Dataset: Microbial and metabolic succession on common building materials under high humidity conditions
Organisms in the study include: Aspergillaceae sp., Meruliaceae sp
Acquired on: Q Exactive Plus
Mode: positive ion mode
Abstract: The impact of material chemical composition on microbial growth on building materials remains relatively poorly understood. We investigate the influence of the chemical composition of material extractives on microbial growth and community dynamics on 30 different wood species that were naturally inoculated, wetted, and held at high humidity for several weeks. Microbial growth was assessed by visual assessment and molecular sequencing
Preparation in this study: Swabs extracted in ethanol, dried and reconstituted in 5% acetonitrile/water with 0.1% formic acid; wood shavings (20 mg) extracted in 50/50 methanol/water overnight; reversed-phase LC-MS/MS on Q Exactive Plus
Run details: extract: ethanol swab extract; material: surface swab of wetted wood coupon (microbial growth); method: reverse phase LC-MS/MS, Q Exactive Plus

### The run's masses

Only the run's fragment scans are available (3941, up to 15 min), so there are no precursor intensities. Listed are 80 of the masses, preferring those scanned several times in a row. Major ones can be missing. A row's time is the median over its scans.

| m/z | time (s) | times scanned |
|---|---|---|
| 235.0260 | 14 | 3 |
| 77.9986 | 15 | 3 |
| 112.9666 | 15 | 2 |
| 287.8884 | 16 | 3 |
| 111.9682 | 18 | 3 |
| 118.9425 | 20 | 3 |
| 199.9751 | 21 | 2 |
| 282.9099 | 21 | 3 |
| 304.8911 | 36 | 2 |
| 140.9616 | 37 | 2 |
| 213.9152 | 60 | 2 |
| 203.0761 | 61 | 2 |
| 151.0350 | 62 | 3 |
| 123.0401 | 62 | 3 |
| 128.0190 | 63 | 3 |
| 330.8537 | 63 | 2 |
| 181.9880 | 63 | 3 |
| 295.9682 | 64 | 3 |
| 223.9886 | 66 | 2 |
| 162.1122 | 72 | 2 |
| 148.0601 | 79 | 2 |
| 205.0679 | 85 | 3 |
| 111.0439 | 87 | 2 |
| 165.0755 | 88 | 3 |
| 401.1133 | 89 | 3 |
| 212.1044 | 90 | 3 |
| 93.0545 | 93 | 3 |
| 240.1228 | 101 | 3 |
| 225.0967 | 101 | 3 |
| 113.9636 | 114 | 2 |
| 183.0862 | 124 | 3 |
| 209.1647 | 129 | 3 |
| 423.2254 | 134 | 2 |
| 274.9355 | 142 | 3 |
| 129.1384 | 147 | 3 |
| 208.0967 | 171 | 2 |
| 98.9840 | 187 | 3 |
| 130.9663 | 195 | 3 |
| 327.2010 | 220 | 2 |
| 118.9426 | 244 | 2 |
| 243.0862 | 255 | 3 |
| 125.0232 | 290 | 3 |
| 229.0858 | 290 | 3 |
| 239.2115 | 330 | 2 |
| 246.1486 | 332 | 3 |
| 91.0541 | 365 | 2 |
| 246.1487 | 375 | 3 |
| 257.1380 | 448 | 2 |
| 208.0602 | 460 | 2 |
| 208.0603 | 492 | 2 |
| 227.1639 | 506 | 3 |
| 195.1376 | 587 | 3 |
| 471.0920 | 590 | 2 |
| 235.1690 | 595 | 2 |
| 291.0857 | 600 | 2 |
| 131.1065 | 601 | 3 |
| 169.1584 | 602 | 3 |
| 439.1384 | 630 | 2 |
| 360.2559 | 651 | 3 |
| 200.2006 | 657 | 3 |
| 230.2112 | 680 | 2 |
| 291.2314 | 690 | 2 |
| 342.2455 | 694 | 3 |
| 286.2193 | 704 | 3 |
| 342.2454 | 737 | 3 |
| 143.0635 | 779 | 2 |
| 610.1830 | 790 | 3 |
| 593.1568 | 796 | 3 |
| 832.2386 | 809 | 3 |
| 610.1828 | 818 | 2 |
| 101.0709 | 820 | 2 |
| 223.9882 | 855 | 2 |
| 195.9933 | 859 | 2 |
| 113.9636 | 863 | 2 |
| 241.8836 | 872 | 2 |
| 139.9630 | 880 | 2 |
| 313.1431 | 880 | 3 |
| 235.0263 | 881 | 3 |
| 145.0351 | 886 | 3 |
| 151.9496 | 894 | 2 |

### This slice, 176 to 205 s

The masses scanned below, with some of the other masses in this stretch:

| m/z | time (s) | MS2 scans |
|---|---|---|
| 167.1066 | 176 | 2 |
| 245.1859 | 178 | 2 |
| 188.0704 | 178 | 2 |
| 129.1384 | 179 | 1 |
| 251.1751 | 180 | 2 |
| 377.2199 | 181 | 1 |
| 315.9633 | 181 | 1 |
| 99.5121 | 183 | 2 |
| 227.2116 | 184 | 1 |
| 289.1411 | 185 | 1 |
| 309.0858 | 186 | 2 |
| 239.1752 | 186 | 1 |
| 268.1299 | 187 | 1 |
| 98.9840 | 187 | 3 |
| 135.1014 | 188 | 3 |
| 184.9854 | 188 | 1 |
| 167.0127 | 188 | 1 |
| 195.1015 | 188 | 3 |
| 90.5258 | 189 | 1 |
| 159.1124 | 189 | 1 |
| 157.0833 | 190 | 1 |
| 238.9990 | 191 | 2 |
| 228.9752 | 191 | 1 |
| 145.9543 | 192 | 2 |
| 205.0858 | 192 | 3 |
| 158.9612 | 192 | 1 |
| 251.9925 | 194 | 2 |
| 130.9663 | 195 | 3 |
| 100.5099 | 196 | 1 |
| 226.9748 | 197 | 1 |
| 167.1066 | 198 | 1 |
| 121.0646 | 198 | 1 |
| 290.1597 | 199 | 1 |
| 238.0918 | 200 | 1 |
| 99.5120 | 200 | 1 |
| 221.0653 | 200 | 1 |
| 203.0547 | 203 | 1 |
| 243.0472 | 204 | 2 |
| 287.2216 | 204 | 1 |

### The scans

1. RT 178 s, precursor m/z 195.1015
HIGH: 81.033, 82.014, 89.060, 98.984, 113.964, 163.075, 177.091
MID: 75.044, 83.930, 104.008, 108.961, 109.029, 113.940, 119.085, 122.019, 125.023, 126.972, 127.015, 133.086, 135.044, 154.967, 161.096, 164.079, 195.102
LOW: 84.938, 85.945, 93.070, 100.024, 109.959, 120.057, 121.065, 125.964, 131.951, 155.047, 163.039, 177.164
Losses from the precursor: H2O to 177.091, CH4O to 163.075. Likely formula C11H14O3 ([M+H]+, ion C11H15O3+).

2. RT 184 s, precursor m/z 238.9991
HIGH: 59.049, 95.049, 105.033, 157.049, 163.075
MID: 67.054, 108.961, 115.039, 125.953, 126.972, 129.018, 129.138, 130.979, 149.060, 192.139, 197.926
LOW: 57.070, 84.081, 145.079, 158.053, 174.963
No confident match or formula.

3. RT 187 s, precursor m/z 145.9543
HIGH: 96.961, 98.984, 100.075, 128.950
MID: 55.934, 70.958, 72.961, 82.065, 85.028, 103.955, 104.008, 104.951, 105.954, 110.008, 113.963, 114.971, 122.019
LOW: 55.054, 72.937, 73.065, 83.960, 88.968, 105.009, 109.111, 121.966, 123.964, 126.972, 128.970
Likely inorganic or metal-containing ion.

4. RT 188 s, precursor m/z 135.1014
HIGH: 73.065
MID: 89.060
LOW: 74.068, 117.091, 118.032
Losses from the precursor: C2H6O to 89.060. [M+H]+ of C6H14O3, probably 2-(2-Ethoxyethoxy)ethanol, CCOCCOCCO. Likely class: Organooxygen compounds.
Chance of each structure for C6H14O3 [M+H]+:
  2-(2-Ethoxyethoxy)ethanol, CCOCCOCCO 0.80
  other 0.20

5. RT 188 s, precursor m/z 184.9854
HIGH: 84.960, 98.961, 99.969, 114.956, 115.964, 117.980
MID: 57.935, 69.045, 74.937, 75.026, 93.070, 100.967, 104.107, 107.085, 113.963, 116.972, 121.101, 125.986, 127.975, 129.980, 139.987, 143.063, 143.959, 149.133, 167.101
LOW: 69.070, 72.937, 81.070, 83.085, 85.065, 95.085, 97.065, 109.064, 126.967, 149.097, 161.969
Likely inorganic or metal-containing ion.

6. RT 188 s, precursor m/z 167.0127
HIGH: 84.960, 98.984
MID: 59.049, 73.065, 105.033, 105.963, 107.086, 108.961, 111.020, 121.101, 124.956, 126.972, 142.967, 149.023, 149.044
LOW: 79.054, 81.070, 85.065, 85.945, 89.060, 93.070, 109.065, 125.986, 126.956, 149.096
No confident match or formula.

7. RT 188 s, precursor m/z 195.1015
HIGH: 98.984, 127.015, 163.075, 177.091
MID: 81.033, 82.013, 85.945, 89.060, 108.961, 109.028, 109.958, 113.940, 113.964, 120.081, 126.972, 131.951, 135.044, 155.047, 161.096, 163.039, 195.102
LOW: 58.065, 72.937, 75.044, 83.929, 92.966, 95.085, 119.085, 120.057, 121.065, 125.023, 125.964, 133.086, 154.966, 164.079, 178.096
Losses from the precursor: H2O to 177.091, CH4O to 163.075. Fragments with one fitting formula: 120.081 C8H10N+, 109.028 C6H5O2+, 89.060 C4H9O2+, 81.033 C5H5O+. Possible markers: 89.060 (polyethylene glycol unit).

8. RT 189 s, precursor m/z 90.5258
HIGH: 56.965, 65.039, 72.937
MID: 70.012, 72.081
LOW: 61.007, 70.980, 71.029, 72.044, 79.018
Unknown.

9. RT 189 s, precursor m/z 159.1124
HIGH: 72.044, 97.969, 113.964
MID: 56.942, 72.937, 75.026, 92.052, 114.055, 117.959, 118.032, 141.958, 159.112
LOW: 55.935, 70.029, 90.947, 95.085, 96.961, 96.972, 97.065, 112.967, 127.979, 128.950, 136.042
Losses from the precursor: C2H7N to 114.055. Best ion formula, uncertain: C7H15N2O2+. The call may need more than this one scan. Some main peaks are unassigned, so the spectrum may be mixed.

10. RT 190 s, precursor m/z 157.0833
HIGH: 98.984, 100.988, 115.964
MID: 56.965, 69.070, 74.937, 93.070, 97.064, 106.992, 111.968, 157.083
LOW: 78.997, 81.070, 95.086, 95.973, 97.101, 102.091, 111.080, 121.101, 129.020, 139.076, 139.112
Best ion formula, uncertain: C6H14NaO3+. This scan alone may not settle the call. Some main peaks are unassigned, so the spectrum may be mixed.

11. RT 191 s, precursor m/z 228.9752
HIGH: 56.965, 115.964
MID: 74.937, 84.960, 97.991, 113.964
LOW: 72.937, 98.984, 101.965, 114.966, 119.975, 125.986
Likely inorganic or metal-containing ion.

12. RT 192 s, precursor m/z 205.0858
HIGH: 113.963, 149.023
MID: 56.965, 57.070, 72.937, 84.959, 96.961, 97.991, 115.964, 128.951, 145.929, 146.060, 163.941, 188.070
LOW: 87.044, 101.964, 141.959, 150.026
Losses from the precursor: C4H8 to 149.023. Peaks explained: 149.023 C8H5O3+, 57.070 C4H9+. [M+H-H2O]+ of C12H14O4; a weak lead is Monobutyl phthalate, CCCCOC(=O)c1ccccc1C(=O)O or something close to it.
Chance of each structure for C12H14O4 [M+H-H2O]+:
  Monobutyl phthalate, CCCCOC(=O)c1ccccc1C(=O)O 0.26
  other 0.74

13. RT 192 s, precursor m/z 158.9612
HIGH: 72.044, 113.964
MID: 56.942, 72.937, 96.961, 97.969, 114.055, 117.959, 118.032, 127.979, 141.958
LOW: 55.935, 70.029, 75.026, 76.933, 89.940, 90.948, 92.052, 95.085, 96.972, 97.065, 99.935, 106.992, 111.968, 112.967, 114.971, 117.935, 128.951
Likely inorganic or metal-containing ion.

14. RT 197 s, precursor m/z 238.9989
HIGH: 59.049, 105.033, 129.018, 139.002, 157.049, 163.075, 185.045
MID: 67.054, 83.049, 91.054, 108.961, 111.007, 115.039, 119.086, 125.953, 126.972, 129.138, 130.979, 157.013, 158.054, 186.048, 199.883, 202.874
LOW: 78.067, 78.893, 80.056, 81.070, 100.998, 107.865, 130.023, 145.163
Fragments with one fitting formula: 111.007 C5H3O3+, 59.049 C3H7O+.

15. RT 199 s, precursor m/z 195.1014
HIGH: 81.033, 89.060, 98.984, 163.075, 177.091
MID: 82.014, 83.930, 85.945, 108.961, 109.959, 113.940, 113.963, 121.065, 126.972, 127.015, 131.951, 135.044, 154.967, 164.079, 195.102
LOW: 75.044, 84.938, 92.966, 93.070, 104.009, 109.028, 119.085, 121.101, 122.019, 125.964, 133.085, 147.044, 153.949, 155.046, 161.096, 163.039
Losses from the precursor: H2O to 177.091, CH4O to 163.075. Fragment formulas: 163.075 C10H11O2+, 81.033 C5H5O+. Likely formula C11H14O3 ([M+H]+, ion C11H15O3+).

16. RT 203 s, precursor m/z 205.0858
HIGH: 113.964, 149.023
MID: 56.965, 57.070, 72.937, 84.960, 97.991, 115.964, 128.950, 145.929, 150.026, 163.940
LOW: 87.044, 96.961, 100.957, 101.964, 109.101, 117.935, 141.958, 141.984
Losses from the precursor: C4H8 to 149.023. Assigned product ions: 149.023 C8H5O3+, 57.070 C4H9+. [M+H-H2O]+ of C12H14O4; a weak lead is Monobutyl phthalate, CCCCOC(=O)c1ccccc1C(=O)O or something close to it.
Chance of each structure for C12H14O4 [M+H-H2O]+:
  Monobutyl phthalate, CCCCOC(=O)c1ccccc1C(=O)O 0.26
  other 0.74

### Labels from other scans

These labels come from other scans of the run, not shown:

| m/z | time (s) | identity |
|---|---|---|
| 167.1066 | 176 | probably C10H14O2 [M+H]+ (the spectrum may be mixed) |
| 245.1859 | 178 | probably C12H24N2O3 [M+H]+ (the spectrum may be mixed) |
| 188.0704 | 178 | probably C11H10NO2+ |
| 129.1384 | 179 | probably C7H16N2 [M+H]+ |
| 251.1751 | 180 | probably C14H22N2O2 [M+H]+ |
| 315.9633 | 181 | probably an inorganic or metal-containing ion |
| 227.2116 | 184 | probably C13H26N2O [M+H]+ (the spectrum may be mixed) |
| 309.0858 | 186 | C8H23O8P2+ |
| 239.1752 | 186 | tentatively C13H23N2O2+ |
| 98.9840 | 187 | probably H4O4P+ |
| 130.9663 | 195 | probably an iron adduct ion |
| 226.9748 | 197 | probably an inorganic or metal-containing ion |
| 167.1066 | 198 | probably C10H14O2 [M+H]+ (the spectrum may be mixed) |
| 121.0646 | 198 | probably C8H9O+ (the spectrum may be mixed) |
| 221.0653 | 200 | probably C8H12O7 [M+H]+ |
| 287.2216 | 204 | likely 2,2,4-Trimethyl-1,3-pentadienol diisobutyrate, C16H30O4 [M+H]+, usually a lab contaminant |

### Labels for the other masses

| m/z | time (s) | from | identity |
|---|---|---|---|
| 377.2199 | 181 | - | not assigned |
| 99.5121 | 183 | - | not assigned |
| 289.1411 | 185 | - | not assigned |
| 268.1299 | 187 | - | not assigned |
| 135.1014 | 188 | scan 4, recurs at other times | likely 2-(2-Ethoxyethoxy)ethanol, C6H14O3 [M+H]+, usually a lab contaminant (perhaps background, or a peak's tail) |
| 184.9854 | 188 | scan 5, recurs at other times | probably an inorganic or metal-containing ion (perhaps background, or a peak's tail) |
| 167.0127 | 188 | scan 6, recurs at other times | not assigned (perhaps background, or a peak's tail) |
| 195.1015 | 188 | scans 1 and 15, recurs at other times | probably C11H14O3 [M+H]+ (perhaps background, or a peak's tail) |
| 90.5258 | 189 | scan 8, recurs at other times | not assigned (perhaps background, or a peak's tail) |
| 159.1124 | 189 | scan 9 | tentatively C7H15N2O2+ (the spectrum may be mixed) |
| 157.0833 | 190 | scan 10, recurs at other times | tentatively C6H14NaO3+ (the spectrum may be mixed) (perhaps background, or a peak's tail) |
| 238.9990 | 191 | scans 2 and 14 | not assigned |
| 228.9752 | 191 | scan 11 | probably an inorganic or metal-containing ion |
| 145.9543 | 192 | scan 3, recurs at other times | probably an inorganic or metal-containing ion (perhaps background, or a peak's tail) |
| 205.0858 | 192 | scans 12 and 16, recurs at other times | tentatively Monobutyl phthalate or an isomer, C12H14O4 [M+H-H2O]+, usually a lab contaminant (perhaps background, or a peak's tail) |
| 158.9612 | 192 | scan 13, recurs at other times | probably an inorganic or metal-containing ion (perhaps background, or a peak's tail) |
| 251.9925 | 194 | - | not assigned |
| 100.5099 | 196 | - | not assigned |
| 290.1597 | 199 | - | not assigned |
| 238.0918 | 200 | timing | probably [M+NH4]+ of the molecule that gives 221.0653 (C8H12O7) |
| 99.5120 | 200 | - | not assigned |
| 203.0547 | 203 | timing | probably [M+H-H2O]+ of the molecule that gives 221.0653 (C8H12O7) |
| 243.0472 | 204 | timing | probably [M+Na]+ of the molecule that gives 221.0653 (C8H12O7) |

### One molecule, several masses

- At 200 s, 4 masses probably come from one molecule, C8H12O7: 221.0653 [M+H]+, 243.0472 [M+Na]+, 238.0918 [M+NH4]+ and 203.0547 [M+H-H2O]+.